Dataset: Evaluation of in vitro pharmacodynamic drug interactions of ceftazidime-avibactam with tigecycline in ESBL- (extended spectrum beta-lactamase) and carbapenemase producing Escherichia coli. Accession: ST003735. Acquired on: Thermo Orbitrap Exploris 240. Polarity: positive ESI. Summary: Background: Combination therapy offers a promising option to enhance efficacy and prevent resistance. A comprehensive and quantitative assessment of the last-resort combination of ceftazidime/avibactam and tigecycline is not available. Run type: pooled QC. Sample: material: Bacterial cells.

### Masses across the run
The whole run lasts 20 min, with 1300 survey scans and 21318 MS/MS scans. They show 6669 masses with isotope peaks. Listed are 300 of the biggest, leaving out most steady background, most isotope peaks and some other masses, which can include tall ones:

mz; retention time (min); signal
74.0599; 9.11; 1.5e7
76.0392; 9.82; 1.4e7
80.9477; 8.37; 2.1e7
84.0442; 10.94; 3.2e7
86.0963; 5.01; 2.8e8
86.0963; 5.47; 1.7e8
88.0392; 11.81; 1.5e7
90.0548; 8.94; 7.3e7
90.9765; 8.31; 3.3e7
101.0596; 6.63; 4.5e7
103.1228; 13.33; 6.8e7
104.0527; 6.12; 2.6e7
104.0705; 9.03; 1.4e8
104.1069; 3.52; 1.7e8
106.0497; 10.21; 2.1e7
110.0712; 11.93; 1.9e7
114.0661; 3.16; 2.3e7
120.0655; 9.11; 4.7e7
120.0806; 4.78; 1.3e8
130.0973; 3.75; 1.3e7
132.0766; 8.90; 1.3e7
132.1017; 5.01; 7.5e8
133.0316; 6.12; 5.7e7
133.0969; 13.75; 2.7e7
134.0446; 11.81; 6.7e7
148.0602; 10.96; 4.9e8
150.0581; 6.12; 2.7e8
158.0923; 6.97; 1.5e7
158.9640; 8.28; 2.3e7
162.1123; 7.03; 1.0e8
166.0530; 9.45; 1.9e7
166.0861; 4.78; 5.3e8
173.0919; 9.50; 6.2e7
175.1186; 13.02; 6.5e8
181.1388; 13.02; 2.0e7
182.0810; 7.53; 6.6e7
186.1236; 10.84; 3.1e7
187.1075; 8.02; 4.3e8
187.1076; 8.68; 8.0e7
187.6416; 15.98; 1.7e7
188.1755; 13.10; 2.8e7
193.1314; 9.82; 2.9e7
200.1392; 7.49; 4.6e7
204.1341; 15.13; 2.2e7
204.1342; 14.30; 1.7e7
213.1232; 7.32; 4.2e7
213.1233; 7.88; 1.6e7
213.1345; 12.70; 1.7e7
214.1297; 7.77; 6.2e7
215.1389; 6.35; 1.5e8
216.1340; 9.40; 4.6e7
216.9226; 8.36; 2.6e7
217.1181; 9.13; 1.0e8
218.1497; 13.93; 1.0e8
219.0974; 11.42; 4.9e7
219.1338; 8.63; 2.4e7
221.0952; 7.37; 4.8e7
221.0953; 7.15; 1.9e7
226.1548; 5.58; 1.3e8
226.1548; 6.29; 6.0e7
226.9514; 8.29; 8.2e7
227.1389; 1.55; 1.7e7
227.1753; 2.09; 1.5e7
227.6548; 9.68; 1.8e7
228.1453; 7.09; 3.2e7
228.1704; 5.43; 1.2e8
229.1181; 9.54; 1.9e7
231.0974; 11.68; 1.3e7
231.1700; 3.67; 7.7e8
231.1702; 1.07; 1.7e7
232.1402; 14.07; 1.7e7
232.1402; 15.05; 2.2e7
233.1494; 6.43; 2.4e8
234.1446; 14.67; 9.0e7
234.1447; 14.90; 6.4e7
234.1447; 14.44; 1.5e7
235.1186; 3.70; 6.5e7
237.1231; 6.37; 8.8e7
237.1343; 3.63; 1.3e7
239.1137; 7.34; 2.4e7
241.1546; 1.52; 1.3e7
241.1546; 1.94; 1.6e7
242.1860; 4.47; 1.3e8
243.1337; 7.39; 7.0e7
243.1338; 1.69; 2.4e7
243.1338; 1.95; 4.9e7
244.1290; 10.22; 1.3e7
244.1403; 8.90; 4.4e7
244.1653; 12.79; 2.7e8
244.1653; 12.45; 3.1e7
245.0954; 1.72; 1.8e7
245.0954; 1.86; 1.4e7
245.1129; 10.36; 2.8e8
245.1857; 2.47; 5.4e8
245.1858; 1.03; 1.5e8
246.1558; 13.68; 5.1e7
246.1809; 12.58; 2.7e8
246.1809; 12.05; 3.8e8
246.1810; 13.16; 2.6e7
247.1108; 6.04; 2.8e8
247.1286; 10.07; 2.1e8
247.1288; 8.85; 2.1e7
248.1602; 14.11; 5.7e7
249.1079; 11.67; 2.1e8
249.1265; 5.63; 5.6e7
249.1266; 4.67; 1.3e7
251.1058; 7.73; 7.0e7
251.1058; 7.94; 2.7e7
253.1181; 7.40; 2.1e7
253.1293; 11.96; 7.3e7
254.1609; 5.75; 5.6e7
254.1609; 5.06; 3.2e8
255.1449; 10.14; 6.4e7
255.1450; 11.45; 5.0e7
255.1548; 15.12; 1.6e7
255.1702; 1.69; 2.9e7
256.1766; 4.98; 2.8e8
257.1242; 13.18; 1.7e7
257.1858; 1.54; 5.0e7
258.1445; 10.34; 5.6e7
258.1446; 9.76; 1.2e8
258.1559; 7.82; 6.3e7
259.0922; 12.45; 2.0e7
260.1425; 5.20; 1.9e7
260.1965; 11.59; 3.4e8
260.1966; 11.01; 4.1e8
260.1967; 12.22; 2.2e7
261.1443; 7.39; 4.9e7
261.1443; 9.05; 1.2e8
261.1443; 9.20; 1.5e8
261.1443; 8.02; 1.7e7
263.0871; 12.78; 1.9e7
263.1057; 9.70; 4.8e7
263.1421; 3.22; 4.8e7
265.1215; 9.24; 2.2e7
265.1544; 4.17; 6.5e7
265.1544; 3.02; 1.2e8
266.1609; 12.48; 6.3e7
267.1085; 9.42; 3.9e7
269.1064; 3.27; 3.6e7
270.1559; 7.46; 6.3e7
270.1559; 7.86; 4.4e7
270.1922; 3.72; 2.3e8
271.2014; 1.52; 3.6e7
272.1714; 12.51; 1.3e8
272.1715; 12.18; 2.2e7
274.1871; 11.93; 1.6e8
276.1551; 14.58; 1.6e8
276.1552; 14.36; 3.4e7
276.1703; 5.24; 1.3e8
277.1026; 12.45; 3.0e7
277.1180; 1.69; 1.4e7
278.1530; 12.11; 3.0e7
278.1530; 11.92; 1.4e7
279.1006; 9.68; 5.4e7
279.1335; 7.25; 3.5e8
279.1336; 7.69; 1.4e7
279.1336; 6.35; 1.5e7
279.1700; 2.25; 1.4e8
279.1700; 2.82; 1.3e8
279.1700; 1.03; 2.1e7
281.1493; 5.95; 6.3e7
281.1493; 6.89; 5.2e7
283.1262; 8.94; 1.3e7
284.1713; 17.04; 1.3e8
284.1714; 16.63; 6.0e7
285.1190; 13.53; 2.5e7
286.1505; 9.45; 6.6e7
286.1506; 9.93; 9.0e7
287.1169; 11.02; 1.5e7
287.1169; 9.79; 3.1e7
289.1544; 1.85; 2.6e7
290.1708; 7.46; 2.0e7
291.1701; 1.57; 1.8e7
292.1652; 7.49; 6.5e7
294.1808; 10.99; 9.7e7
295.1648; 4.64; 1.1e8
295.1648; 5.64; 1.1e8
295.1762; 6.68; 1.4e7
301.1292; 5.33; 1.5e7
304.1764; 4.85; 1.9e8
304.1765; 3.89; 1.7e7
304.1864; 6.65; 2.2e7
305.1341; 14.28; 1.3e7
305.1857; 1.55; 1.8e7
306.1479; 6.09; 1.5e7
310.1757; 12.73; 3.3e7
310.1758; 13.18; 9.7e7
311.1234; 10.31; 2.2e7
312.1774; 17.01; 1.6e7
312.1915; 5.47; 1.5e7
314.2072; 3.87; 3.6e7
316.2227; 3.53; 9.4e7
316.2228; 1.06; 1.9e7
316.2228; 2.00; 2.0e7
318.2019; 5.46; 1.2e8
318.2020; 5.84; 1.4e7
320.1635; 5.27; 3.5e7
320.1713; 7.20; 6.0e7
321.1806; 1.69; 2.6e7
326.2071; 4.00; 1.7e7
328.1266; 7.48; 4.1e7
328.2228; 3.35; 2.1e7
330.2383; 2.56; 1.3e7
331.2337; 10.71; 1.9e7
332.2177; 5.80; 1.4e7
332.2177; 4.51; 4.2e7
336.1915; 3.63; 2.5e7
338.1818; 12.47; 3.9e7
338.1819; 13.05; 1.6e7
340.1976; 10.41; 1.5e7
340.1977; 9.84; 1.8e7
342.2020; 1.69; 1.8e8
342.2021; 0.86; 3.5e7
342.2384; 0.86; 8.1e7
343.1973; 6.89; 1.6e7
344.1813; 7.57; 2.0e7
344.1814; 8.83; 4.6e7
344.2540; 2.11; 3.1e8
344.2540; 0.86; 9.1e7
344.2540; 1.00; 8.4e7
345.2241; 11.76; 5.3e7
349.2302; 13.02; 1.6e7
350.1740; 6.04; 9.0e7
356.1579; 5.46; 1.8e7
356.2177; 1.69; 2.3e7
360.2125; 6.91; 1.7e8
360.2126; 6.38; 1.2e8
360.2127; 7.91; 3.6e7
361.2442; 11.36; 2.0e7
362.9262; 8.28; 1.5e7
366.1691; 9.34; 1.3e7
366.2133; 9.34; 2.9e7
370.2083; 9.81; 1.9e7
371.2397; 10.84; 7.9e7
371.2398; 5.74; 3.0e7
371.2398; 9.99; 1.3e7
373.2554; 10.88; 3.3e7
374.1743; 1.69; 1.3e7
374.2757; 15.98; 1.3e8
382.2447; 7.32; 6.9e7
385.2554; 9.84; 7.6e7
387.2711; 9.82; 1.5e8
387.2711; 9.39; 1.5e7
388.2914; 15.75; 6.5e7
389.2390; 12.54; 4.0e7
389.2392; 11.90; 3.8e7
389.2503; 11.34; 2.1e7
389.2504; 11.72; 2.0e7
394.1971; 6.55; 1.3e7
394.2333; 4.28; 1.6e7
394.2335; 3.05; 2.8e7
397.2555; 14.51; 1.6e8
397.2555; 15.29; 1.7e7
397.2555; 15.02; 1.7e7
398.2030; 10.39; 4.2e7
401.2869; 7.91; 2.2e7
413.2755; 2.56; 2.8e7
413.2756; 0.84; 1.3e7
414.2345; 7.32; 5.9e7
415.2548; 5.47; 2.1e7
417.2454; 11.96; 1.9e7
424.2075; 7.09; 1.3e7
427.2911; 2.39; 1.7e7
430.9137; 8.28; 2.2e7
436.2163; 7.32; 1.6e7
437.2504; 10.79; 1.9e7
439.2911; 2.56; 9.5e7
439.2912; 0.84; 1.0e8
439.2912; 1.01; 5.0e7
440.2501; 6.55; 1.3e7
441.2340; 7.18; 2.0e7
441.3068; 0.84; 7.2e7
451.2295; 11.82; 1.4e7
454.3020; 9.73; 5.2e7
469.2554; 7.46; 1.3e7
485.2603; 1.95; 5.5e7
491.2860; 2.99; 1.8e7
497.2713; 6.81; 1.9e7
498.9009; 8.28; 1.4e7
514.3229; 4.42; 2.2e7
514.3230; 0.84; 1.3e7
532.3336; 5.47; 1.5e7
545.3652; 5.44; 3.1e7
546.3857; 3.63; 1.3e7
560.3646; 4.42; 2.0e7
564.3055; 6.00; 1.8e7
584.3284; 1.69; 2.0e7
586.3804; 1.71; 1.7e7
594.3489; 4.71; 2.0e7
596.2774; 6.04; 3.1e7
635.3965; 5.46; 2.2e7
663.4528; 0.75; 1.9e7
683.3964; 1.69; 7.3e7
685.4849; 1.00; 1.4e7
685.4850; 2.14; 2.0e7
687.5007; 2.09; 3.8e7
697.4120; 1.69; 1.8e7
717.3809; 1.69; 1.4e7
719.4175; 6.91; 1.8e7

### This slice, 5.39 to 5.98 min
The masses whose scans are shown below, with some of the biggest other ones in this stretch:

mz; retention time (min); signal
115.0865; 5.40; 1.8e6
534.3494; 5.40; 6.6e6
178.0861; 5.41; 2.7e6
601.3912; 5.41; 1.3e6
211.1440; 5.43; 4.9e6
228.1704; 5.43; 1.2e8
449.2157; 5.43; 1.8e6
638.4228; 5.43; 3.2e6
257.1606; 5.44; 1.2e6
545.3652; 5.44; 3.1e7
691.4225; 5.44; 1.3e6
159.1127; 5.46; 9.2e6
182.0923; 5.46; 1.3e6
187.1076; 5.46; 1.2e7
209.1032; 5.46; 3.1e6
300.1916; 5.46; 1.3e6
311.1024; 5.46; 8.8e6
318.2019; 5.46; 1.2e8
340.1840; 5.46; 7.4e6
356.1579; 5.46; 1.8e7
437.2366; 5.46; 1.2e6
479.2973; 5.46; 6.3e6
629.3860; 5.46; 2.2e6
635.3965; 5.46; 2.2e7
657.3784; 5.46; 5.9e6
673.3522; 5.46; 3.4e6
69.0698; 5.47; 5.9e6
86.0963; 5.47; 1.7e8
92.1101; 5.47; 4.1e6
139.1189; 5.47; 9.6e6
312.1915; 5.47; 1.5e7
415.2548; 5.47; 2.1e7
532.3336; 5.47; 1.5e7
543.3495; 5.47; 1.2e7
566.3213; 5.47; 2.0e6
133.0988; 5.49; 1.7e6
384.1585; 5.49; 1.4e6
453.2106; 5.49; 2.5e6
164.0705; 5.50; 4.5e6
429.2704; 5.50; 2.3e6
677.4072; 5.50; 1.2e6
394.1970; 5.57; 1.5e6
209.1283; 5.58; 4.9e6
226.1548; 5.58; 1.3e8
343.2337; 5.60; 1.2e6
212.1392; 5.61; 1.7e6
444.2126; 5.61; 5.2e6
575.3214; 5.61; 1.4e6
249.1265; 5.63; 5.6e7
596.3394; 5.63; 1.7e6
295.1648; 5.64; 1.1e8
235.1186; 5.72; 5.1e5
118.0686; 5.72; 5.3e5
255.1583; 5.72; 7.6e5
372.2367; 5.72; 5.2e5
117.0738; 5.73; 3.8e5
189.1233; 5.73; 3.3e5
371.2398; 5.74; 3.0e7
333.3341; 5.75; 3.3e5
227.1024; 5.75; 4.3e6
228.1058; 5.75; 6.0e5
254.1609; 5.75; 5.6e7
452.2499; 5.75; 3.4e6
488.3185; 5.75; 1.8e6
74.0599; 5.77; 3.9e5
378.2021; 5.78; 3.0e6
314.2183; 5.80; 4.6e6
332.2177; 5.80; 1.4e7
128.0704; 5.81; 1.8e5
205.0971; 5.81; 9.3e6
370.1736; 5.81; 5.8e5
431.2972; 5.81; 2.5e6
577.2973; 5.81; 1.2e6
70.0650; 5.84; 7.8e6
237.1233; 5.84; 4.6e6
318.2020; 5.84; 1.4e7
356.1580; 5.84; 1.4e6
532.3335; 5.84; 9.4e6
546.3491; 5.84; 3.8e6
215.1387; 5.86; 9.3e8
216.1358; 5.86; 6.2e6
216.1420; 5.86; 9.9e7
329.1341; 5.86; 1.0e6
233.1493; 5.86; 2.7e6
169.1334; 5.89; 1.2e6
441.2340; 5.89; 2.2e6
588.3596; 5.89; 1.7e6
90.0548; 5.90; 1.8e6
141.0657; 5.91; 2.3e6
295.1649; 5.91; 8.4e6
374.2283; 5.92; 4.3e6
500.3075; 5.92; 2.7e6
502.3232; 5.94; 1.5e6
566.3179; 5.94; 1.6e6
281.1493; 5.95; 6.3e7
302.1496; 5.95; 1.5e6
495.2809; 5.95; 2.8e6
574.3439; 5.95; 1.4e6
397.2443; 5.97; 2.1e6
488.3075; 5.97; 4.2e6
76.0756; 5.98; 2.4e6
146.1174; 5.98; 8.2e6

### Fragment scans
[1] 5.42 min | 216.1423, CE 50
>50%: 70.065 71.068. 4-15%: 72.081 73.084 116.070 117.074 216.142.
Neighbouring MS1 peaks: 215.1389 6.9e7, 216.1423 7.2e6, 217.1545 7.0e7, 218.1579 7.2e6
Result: [M+H]+ of C10H18N2O3; probably H-Pro-Val-OH, CC(C)C(NC(=O)C1CCCN1)C(=O)O or a near isomer. Likely class: Carboxylic acids and derivatives. What was isolated is the M+1 isotope of that ion.

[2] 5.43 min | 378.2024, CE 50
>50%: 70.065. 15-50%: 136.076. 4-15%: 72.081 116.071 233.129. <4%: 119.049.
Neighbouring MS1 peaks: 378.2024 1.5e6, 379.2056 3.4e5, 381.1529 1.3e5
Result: Tentatively Pro-Tyr-Val, CC(C)C(NC(=O)C(Cc1ccc(O)cc1)NC(=O)C1CCCN1)C(=O)O or a related isomer (C19H27N3O5, [M+H]+).
Candidates for C19H27N3O5 [M+H]+, with the chance of each: Pro-Tyr-Val, CC(C)C(NC(=O)C(Cc1ccc(O)cc1)NC(=O)C1CCCN1)C(=O)O (0.20); Val-Tyr-Pro, CC(C)C(N)C(=O)NC(Cc1ccc(O)cc1)C(=O)N1CCCC1C(=O)O (0.07); Tyr-Val-Pro, CC(C)C(NC(=O)C(N)Cc1ccc(O)cc1)C(=O)N1CCCC1C(=O)O (0.06); none of these (0.67)
Peaks: 70.065 = C4H8N+; 72.081 = C4H10N+; 116.071 = C5H10NO2+; 136.076 = C8H10NO+; 233.129 = C13H17N2O2+

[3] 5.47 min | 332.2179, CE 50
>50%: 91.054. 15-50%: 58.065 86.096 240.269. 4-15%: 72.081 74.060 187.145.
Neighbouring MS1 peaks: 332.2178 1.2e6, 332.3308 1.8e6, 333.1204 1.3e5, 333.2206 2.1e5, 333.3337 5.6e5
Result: C15H30N3O5+; most likely C15H29N3O5 as [M+H]+. No structure assigned. This scan alone may not settle the call. The spectrum may be mixed.
Candidates for C15H29N3O5 [M+H]+, with the chance of each: Ile-Thr-Val, CCC(C)C(N)C(=O)NC(C(=O)NC(C(=O)O)C(C)C)C(C)O (0.45); Leu-Thr-Val, CC(C)CC(N)C(=O)NC(C(=O)NC(C(=O)O)C(C)C)C(C)O (0.07); none of these (0.48)
Peaks: 58.065 = C3H8N+; 72.081 = C4H10N+; 74.060 = C3H8NO+; 86.096 = C5H12N+; 91.054 = C7H7+; 187.145 = C9H19N2O2+

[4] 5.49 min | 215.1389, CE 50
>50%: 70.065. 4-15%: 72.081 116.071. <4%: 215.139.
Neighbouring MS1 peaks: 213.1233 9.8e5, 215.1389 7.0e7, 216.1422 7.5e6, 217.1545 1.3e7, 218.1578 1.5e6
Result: [M+H]+ of C10H18N2O3; probably H-Pro-Val-OH, CC(C)C(NC(=O)C1CCCN1)C(=O)O or a near isomer. Likely class: Carboxylic acids and derivatives.
Peaks: 70.065 = C4H8N+; 72.081 = C4H10N+; 116.071 = C5H10NO2+ (loss of C5H9NO); 215.139 = precursor

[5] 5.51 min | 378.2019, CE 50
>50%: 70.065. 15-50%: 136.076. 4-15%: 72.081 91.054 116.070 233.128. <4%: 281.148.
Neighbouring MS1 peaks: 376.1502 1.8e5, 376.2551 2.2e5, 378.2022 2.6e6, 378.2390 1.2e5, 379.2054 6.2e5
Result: Tentatively Pro-Tyr-Val, CC(C)C(NC(=O)C(Cc1ccc(O)cc1)NC(=O)C1CCCN1)C(=O)O or a related isomer (C19H27N3O5, [M+H]+).
Candidates for C19H27N3O5 [M+H]+, with the chance of each: Pro-Tyr-Val, CC(C)C(NC(=O)C(Cc1ccc(O)cc1)NC(=O)C1CCCN1)C(=O)O (0.20); Val-Tyr-Pro, CC(C)C(N)C(=O)NC(Cc1ccc(O)cc1)C(=O)N1CCCC1C(=O)O (0.07); Tyr-Val-Pro, CC(C)C(NC(=O)C(N)Cc1ccc(O)cc1)C(=O)N1CCCC1C(=O)O (0.06); none of these (0.67)
Peaks: 70.065 = C4H8N+; 72.081 = C4H10N+; 91.054 = C7H7+; 116.070 = C5H10NO2+; 136.076 = C8H10NO+; 233.128 = C13H17N2O2+

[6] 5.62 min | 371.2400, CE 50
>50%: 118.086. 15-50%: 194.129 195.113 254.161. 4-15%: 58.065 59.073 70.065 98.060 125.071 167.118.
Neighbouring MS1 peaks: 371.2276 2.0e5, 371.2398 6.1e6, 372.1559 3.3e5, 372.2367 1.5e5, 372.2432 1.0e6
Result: Candidate ion formulas, none certain: C16H31N6O4+ 0.56. If right, neutral C16H30N6O4, [M+H]+. Under C16H31N6O4+: fragments: 254.161 C11H20N5O2+, 195.113 C10H15N2O2+, 194.129 C10H16N3O+, 167.118 C9H15N2O+, 125.071 C6H9N2O+, 118.086 C5H12NO2+, 98.060 C5H8NO+, 70.065 C4H8N+, 58.065 C3H8N+. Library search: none.

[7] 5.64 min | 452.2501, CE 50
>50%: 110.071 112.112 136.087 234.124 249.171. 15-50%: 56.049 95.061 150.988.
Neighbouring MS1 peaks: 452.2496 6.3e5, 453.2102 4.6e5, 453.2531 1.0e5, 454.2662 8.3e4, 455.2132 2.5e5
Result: Tentative composition C21H34N5O6+. This scan alone may not settle the call.
Peaks: 56.049 = C3H6N+; 95.061 = C5H7N2+; 110.071 = C5H8N3+; 112.112 = C7H14N+; 136.087 = C7H10N3+; 234.124 = C12H16N3O2+; 249.171 = C13H21N4O+

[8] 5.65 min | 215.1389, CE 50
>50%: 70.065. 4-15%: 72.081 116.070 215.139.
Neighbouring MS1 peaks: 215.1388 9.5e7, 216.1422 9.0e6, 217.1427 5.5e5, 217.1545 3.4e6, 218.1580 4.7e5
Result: [M+H]+ of C10H18N2O3; probably H-Pro-Val-OH, CC(C)C(NC(=O)C1CCCN1)C(=O)O or a near isomer. Likely class: Carboxylic acids and derivatives.
Peaks: 70.065 = C4H8N+; 72.081 = C4H10N+; 116.070 = C5H10NO2+ (loss of C5H9NO); 215.139 = precursor

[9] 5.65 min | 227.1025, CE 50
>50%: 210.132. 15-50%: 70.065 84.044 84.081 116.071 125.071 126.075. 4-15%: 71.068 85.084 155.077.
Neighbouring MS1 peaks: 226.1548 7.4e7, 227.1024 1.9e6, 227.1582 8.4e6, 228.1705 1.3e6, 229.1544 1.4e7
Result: Composition C10H15N2O4+; not identified further. This scan alone may not settle the call. The spectrum may be mixed.

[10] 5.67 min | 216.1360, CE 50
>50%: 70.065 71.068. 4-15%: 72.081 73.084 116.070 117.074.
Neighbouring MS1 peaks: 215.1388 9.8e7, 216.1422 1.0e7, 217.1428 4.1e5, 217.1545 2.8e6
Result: Small ions: 72.081 C4H10N+, 70.065 C4H8N+. Often a marker: 70.065 (proline immonium); isomers are possible. Formula: undetermined. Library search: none. The spectrum may be mixed.

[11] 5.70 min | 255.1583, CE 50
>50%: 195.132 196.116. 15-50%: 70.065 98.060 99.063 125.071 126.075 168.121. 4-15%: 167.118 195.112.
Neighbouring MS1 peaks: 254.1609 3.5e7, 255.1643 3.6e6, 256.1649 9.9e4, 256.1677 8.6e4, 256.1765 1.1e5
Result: Small ions: 70.065 C4H8N+. Often a marker: 70.065 (proline immonium); isomers are possible. Formula: undetermined. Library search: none. The spectrum may be mixed.

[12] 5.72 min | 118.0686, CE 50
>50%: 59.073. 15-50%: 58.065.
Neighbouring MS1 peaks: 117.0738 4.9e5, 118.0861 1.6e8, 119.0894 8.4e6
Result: Tentative composition C5H12NS+. The spectrum may be mixed.
Peaks: 58.065 = C3H8N+ (loss of C2H4S)

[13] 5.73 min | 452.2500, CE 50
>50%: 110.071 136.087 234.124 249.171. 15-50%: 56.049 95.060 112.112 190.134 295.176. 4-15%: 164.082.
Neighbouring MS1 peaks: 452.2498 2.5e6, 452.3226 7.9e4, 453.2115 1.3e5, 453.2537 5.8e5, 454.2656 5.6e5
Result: Tentative composition C21H34N5O6+. This scan alone may not settle the call.
Peaks: 56.049 = C3H6N+; 95.060 = C5H7N2+; 110.071 = C5H8N3+; 112.112 = C7H14N+; 136.087 = C7H10N3+; 164.082 = C8H10N3O+; 190.134 = C11H16N3+; 234.124 = C12H16N3O2+; 249.171 = C13H21N4O+; 295.176 = C14H23N4O3+

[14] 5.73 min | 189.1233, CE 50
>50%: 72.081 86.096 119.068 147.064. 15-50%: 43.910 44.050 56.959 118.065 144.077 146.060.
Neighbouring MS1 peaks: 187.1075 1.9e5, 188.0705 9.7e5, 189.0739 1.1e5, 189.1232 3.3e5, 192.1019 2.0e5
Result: C8H17N2O3+; most likely C8H16N2O3 as [M+H]+. No structure assigned.

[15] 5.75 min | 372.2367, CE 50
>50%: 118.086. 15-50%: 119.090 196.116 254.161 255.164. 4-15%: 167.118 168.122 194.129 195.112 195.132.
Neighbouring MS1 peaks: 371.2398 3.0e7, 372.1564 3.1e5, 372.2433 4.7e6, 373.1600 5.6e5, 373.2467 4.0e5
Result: Small ions: 167.118 C9H15N2O+, 118.086 C5H12NO2+. Formula: undetermined. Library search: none. The spectrum may be mixed.

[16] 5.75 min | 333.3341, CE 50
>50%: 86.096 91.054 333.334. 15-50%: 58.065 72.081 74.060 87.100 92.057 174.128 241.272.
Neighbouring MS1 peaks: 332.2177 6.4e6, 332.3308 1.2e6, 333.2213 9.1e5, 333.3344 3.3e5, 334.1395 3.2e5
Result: [M]+ of C23H42N; probably Benzyl-dimethyl-tetradecylammonium, CCCCCCCCCCCCCC[N+](C)(C)Cc1ccccc1 or a near isomer. Likely class: Benzene and substituted derivatives. What was isolated is the M+1 isotope of that ion. The spectrum may be mixed.

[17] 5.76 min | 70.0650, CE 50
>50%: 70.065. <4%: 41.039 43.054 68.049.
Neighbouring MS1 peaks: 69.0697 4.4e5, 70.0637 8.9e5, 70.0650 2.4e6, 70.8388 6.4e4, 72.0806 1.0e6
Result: Composition C4H8N+; not identified further. May be an in-source fragment.
Peaks: 41.039 = C3H5+ (loss of CH3N); 43.054 = C3H7+ (loss of HCN); 70.065 = precursor

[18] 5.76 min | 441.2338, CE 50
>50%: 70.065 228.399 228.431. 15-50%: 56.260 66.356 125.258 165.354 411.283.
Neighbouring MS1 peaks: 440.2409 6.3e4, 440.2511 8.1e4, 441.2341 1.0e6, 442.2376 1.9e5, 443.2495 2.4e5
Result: Composition C20H33N4O7+; not identified further. This scan alone may not settle the call. Much of the strong signal is not assigned to this ion.

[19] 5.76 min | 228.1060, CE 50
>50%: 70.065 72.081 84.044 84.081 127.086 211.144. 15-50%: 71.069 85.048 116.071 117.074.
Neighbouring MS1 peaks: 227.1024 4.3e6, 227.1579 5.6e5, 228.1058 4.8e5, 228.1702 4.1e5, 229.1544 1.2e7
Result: Composition C10H15N2O4+; not identified further. Likely class: Carboxylic acids and derivatives. What was isolated is the M+1 isotope of that ion. The spectrum may be mixed.

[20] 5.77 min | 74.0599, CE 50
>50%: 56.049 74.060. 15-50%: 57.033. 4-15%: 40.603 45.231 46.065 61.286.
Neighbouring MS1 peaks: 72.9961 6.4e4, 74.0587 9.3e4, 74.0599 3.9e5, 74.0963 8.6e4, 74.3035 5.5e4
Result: Composition C3H8NO+; not identified further. May be an in-source fragment.
Peaks: 46.065 = C2H8N+ (loss of CO); 56.049 = C3H6N+ (loss of H2O); 57.033 = C3H5O+ (loss of NH3); 74.060 = precursor

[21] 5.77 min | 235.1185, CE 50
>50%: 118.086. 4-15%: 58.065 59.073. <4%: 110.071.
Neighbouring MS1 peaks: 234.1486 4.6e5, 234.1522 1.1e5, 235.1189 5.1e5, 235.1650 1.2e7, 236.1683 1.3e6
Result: Likely Cyclo(his-pro), O=C1C(Cc2cnc[nH]2)N=C(O)C2CCCN12 (C11H14N4O2, [M+H]+). Likely class: Carboxylic acids and derivatives. This scan alone may not settle the call. The spectrum may be mixed.
Candidates for C11H14N4O2 [M+H]+, with the chance of each: Cyclo(his-pro), O=C1C(Cc2cnc[nH]2)N=C(O)C2CCCN12 (0.81); none of these (0.19)
Peaks: 58.065 = C3H8N+; 118.086 = C5H12NO2+

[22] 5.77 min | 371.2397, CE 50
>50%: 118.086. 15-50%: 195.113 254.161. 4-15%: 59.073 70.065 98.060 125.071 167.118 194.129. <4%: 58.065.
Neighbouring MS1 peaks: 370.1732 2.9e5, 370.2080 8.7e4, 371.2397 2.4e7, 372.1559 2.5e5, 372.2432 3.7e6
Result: Candidate ion formulas, none certain: C16H31N6O4+ 0.60. If right, neutral C16H30N6O4, [M+H]+. Under C16H31N6O4+: fragments: 254.161 C11H20N5O2+, 195.113 C10H15N2O2+, 194.129 C10H16N3O+, 167.118 C9H15N2O+, 125.071 C6H9N2O+, 118.086 C5H12NO2+, 98.060 C5H8NO+, 70.065 C4H8N+. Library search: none.

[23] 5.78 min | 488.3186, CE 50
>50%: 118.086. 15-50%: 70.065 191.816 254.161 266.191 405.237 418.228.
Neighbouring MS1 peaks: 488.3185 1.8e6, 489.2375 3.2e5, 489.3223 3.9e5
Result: Small ions: 118.086 C5H12NO2+, 70.065 C4H8N+. Often a marker: 70.065 (proline immonium); isomers are possible. Formula: undetermined. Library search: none.

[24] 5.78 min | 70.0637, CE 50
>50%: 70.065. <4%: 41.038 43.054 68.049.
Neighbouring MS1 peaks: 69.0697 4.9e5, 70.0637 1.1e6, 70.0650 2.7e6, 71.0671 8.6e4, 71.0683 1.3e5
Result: Tentative composition C4H8N+.
Peaks: 41.038 = C3H5+ (loss of CH3N); 43.054 = C3H7+ (loss of HCN); 70.065 = precursor

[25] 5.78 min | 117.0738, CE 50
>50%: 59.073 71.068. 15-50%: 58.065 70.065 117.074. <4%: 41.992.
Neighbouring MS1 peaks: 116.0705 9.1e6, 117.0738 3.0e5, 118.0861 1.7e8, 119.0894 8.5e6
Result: Likely Proline, O=C(O)C1CCCN1 (C5H9NO2, [M+H]+). Likely class: Carboxylic acids and derivatives. What was isolated is the M+1 isotope of that ion.

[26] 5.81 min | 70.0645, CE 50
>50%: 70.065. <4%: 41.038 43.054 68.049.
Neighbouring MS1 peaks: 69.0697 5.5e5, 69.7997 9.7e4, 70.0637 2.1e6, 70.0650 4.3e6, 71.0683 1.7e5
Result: Tentative composition C4H8N+.
Peaks: 41.038 = C3H5+ (loss of CH3N); 43.054 = C3H7+ (loss of HCN); 70.065 = precursor

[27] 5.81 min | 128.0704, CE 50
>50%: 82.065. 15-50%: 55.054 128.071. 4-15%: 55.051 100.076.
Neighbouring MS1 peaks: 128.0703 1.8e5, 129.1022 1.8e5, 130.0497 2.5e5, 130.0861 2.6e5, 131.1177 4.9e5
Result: C6H10NO2+; most likely C6H9NO2 as [M+H]+. No structure assigned. Likely class: Carboxylic acids and derivatives.
Candidates for C6H9NO2 [M+H]+, with the chance of each: 2,3,4,5-tetrahydropyridine-2-carboxylic acid, O=C(O)C1CCCC=N1 (0.27); 4-Methylene-proline, C=C1CNC(C(=O)O)C1 (0.09); 3-methylidenepyrrolidine-2-carboxylic acid, C=C1CCNC1C(=O)O (0.03); none of these (0.61)
Peaks: 55.054 = C4H7+ (loss of C2H3NO2); 82.065 = C5H8N+ (loss of CH2O2); 100.076 = C5H10NO+ (loss of CO); 128.071 = precursor

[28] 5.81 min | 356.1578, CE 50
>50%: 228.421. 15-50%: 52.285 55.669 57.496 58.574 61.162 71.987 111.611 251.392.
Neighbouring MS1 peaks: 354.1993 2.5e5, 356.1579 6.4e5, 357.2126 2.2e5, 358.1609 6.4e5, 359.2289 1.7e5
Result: Composition C14H27KN3O5+; not identified further. Another ion of the same compound would help confirm this. Much of the strong signal is not assigned to this ion.

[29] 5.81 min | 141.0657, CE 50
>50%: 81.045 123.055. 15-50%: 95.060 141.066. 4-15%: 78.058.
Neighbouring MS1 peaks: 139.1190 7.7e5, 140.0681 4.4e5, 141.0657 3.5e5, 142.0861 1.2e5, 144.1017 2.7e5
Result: [M+H]+ of C6H8N2O2; best candidate, uncertain: imidazole propionate, O=C(O)CCc1c[nH]cn1. Likely class: Azoles.
Candidates for C6H8N2O2 [M+H]+, with the chance of each: imidazole propionate, O=C(O)CCc1c[nH]cn1 (0.53); 2-(1,2-dihydropyrazin-2-yl)acetic acid, O=C(O)CC1C=NC=CN1 (0.05); none of these (0.42)
Peaks: 81.045 = C4H5N2+ (loss of C2H4O2); 95.060 = C5H7N2+ (loss of CH2O2); 123.055 = C6H7N2O+ (loss of H2O); 141.066 = precursor

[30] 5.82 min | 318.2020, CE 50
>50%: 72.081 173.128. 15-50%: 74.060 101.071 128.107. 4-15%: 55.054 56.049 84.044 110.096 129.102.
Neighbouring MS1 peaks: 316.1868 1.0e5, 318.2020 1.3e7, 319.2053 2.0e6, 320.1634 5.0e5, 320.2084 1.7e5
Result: Tentatively Thr-Val-Val, CC(C)C(NC(=O)C(NC(=O)C(N)C(C)O)C(C)C)C(=O)O or a related isomer (C14H27N3O5, [M+H]+). Likely class: Polypeptides.
Peaks: 55.054 = C4H7+; 56.049 = C3H6N+; 72.081 = C4H10N+; 74.060 = C3H8NO+; 84.044 = C4H6NO+; 101.071 = C4H9N2O+; 110.096 = C7H12N+; 128.107 = C7H14NO+; 129.102 = C6H13N2O+; 173.128 = C8H17N2O2+

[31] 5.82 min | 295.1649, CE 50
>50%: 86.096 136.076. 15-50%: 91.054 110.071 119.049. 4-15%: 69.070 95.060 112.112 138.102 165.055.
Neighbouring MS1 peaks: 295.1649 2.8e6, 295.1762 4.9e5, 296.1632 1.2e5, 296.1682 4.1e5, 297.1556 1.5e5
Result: Tentatively H-Tyr-Ile-OH, CCC(C)C(NC(=O)C(N)Cc1ccc(O)cc1)C(=O)O or a related isomer (C15H22N2O4, [M+H]+). Likely class: Carboxylic acids and derivatives.
Candidates for C15H22N2O4 [M+H]+, with the chance of each: H-Tyr-Ile-OH, CCC(C)C(NC(=O)C(N)Cc1ccc(O)cc1)C(=O)O (0.25); H-Tyr-Leu-OH, CC(C)CC(NC(=O)C(N)Cc1ccc(O)cc1)C(=O)O (0.07); none of these (0.68)
Peaks: 69.070 = C5H9+; 86.096 = C5H12N+; 91.054 = C7H7+; 95.060 = C5H7N2+; 112.112 = C7H14N+; 119.049 = C8H7O+; 136.076 = C8H10NO+; 165.055 = C9H9O3+

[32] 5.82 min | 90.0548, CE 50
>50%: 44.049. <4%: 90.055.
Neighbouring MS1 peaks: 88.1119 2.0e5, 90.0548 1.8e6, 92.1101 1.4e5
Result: Composition C3H8NO2+; not identified further. This scan alone may not settle the call.
Candidates for C3H7NO2 [M+H]+, with the chance of each: Alanine, CC(N)C(=O)O (0.10); Sarcosine, CNCC(=O)O (0.04); beta-Alanine, NCCC(=O)O (0.03); none of these (0.83)
Peaks: 44.049 = C2H6N+ (loss of CH2O2); 90.055 = precursor

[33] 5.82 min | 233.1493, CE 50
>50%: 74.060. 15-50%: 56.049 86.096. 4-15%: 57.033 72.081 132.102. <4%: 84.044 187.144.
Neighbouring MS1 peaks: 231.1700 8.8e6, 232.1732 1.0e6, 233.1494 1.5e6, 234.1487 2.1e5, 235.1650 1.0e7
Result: C10H21N2O4+; most likely C10H20N2O4 as [M+H]+. No structure assigned. Likely class: Carboxylic acids and derivatives.
Peaks: 56.049 = C3H6N+; 57.033 = C3H5O+; 72.081 = C4H10N+; 74.060 = C3H8NO+; 86.096 = C5H12N+; 132.102 = C6H14NO2+

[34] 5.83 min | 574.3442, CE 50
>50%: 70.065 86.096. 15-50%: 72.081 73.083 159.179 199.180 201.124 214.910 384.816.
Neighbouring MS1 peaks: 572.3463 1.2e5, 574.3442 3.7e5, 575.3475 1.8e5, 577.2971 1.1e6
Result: Tentative composition C26H48N5O9+.
Peaks: 70.065 = C4H8N+; 72.081 = C4H10N+; 86.096 = C5H12N+; 199.180 = C11H23N2O+; 201.124 = C9H17N2O3+

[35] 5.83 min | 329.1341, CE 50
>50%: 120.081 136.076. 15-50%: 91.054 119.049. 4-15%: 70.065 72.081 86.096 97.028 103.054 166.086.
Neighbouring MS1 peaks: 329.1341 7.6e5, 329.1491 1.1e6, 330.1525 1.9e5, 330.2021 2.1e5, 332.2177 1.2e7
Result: Candidate ion formulas, none certain: C14H21N2O7+ 0.74. If right, neutral C14H20N2O7, [M+H]+. Under C14H21N2O7+: assigned ions: 166.086 C9H12NO2+, 136.076 C8H10NO+, 120.081 C8H10N+, 119.049 C8H7O+, 103.054 C8H7+, 97.028 C5H5O2+, 91.054 C7H7+, 86.096 C5H12N+, 72.081 C4H10N+, 70.065 C4H8N+. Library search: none. The spectrum may be mixed.

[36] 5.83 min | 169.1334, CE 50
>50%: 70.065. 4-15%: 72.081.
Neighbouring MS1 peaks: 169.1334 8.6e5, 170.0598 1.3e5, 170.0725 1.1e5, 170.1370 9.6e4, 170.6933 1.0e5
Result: Composition C9H17N2O+; not identified further.
Peaks: 70.065 = C4H8N+ (loss of C5H9NO); 72.081 = C4H10N+ (loss of C5H7NO)

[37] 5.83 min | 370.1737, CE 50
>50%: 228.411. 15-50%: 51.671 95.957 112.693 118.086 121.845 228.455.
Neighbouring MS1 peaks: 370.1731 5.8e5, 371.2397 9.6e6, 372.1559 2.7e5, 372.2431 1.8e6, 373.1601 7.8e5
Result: Composition C15H29KN3O5+; not identified further. Another ion of the same compound would help confirm this. Much of the strong signal is not assigned to this ion.

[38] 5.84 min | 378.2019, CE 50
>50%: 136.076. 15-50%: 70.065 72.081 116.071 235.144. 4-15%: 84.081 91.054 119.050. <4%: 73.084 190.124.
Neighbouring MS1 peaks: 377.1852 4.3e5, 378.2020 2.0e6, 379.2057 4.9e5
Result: C19H28N3O5+; most likely C19H27N3O5 as [M+H]+. No structure assigned. Likely class: Carboxylic acids and derivatives.
Candidates for C19H27N3O5 [M+H]+, with the chance of each: Val-Tyr-Pro, CC(C)C(N)C(=O)NC(Cc1ccc(O)cc1)C(=O)N1CCCC1C(=O)O (0.27); Tyr-Val-Pro, CC(C)C(NC(=O)C(N)Cc1ccc(O)cc1)C(=O)N1CCCC1C(=O)O (0.20); none of these (0.53)
Peaks: 70.065 = C4H8N+; 72.081 = C4H10N+; 84.081 = C5H10N+; 91.054 = C7H7+; 116.071 = C5H10NO2+; 119.050 = C8H7O+; 136.076 = C8H10NO+; 235.144 = C13H19N2O2+

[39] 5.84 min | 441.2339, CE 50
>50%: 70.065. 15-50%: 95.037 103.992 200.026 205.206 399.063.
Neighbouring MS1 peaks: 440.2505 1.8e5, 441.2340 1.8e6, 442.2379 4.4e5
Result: C20H33N4O7+; most likely C20H32N4O7 as [M+H]+. No structure assigned. This scan alone may not settle the call.
Peaks: 70.065 = C4H8N+; 95.037 = C5H5NO+•

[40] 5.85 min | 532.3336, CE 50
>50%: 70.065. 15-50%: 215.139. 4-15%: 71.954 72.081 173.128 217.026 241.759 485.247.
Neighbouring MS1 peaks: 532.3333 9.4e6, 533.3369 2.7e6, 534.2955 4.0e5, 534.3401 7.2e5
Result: Small ions: 173.128 C8H17N2O2+, 72.081 C4H10N+, 70.065 C4H8N+. Often a marker: 70.065 (proline immonium); isomers are possible. Formula: undetermined. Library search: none.

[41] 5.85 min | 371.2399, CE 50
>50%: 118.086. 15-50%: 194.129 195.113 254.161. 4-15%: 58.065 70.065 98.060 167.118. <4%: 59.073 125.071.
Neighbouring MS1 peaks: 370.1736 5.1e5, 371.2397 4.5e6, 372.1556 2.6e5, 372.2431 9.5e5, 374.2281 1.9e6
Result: Candidate ion formulas, none certain: C16H31N6O4+ 0.54. If right, neutral C16H30N6O4, [M+H]+. Under C16H31N6O4+: peaks explained: 254.161 C11H20N5O2+, 195.113 C10H15N2O2+, 194.129 C10H16N3O+, 167.118 C9H15N2O+, 118.086 C5H12NO2+, 98.060 C5H8NO+, 70.065 C4H8N+, 58.065 C3H8N+. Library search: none.

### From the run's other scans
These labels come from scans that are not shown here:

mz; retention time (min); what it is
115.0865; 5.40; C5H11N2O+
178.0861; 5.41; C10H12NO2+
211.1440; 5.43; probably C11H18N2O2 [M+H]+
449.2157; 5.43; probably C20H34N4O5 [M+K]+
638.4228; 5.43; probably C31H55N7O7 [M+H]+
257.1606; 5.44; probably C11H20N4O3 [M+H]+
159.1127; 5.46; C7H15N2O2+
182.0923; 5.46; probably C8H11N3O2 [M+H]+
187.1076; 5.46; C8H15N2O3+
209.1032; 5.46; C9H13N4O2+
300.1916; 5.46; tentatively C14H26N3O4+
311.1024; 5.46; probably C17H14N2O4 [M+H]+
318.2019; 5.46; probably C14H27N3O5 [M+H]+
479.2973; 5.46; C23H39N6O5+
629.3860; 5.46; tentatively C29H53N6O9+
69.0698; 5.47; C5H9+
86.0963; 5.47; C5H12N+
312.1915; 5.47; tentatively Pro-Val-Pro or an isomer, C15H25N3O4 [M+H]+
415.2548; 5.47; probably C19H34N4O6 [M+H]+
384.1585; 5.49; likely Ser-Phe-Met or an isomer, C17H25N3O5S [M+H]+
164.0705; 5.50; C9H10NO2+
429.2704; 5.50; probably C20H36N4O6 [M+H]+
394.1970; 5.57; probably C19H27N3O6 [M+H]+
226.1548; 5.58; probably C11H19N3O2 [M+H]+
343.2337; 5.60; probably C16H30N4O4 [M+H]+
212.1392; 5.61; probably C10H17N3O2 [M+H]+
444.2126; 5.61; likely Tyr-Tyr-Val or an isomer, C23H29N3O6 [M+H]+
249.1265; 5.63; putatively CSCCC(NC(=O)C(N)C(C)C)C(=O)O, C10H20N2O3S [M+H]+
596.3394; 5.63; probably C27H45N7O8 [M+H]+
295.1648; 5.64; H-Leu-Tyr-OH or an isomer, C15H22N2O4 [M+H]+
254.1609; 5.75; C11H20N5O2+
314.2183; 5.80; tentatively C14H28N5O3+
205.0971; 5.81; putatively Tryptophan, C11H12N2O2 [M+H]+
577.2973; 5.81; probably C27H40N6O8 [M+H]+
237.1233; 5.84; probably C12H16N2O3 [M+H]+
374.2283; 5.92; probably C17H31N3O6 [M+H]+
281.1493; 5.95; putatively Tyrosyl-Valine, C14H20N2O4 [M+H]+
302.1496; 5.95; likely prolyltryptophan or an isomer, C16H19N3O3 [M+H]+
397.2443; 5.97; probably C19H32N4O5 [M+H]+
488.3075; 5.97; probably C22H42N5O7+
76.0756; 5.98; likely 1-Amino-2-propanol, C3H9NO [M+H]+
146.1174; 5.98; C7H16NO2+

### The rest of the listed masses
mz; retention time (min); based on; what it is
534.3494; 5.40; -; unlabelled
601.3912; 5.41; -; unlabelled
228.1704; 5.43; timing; probably [M+NH4]+ of the molecule that gives 211.1440 (C11H18N2O2)
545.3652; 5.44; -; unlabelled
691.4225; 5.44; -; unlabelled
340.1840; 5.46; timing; probably [M+Na]+ of the molecule that gives 318.2019 (C14H27N3O5)
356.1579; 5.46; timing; probably [M+K]+ of the molecule that gives 318.2019 (C14H27N3O5)
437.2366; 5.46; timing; probably [M+Na]+ of the molecule that gives 415.2548 (C19H34N4O6)
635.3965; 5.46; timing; probably [2M+H]+ of the molecule that gives 318.2019 (C14H27N3O5)
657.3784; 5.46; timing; probably [2M+Na]+ of the molecule that gives 318.2019 (C14H27N3O5)
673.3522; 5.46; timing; probably [2M+K]+ of the molecule that gives 318.2019 (C14H27N3O5)
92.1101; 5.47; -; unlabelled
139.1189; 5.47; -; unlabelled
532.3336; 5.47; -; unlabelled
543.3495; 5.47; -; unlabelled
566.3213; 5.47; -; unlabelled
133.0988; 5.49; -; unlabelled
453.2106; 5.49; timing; probably [M+K]+ of the molecule that gives 415.2548 (C19H34N4O6)
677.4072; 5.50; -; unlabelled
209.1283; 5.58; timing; probably [M+H-NH3]+ of the molecule that gives 226.1548 (C11H19N3O2)
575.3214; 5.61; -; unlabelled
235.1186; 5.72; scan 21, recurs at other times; likely Cyclo(his-pro), C11H14N4O2 [M+H]+ (the spectrum may be mixed) (perhaps background, or a peak's tail)
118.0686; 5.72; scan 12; tentatively C5H12NS+ (the spectrum may be mixed)
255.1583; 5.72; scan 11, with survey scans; probably an isotope peak of 254.1609
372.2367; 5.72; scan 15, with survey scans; probably an isotope peak of 371.2398
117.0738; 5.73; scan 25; perhaps an isotope peak of C5H10NO2+
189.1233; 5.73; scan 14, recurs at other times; probably C8H16N2O3 [M+H]+ (perhaps background, or a peak's tail)
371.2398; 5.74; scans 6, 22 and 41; unlabelled
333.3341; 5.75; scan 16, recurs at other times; perhaps an isotope peak of C23H42N+ (perhaps background, or a peak's tail)
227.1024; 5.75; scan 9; probably C10H15N2O4+ (the spectrum may be mixed)
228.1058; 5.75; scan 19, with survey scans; probably an isotope peak of 227.1024
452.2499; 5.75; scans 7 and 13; tentatively C21H34N5O6+
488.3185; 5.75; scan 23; unlabelled
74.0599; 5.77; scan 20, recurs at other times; C3H8NO+ (perhaps background, or a peak's tail)
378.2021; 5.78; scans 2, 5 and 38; tentatively Pro-Tyr-Val or an isomer, C19H27N3O5 [M+H]+
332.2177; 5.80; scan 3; probably C15H29N3O5 [M+H]+ (the spectrum may be mixed)
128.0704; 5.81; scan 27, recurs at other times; probably C6H9NO2 [M+H]+ (perhaps background, or a peak's tail)
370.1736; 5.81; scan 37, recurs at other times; probably C15H29KN3O5+ (the spectrum may be mixed) (perhaps background, or a peak's tail)
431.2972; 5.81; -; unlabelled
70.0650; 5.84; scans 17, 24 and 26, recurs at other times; C4H8N+ (perhaps background, or a peak's tail)
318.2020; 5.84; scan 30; tentatively Thr-Val-Val or an isomer, C14H27N3O5 [M+H]+
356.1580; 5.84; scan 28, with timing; probably [M+K]+ of the molecule that gives 318.2020 (tentatively Thr-Val-Val or an isomer)
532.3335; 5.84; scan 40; unlabelled
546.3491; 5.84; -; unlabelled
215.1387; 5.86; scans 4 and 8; likely H-Pro-Val-OH or an isomer, C10H18N2O3 [M+H]+
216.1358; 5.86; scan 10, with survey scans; probably an isotope peak of 215.1387
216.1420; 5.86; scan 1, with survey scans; probably an isotope peak of 215.1387
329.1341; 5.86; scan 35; unlabelled
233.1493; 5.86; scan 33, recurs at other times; probably C10H20N2O4 [M+H]+ (perhaps background, or a peak's tail)
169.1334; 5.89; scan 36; C9H17N2O+
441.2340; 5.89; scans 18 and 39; probably C20H32N4O7 [M+H]+
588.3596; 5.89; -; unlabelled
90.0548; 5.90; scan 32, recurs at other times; probably C3H8NO2+ (perhaps background, or a peak's tail)
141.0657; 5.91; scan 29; tentatively imidazole propionate, C6H8N2O2 [M+H]+
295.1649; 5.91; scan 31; tentatively H-Tyr-Ile-OH or an isomer, C15H22N2O4 [M+H]+
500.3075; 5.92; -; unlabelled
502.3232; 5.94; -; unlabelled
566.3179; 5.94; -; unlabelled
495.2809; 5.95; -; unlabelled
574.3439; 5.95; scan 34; tentatively C26H48N5O9+

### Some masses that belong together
- At 5.43 min, 2 masses probably come from one molecule, C11H18N2O2: 211.1440 [M+H]+ and 228.1704 [M+NH4]+.
- At 5.46 min, 6 masses probably come from one molecule, C14H27N3O5: 318.2019 [M+H]+, 340.1840 [M+Na]+, 356.1579 [M+K]+, 635.3965 [2M+H]+, 657.3784 [2M+Na]+ and 673.3522 [2M+K]+.
- At 5.47 min, 3 masses probably come from one molecule, C19H34N4O6: 415.2548 [M+H]+, 437.2366 [M+Na]+ and 453.2106 [M+K]+.
- At 5.58 min, 2 masses probably come from one molecule, C11H19N3O2: 226.1548 [M+H]+ and 209.1283 [M+H-NH3]+.
- At 5.84 min, 2 masses probably come from one molecule, tentatively Thr-Val-Val or an isomer (C14H27N3O5): 318.2020 [M+H]+ and 356.1580 [M+K]+.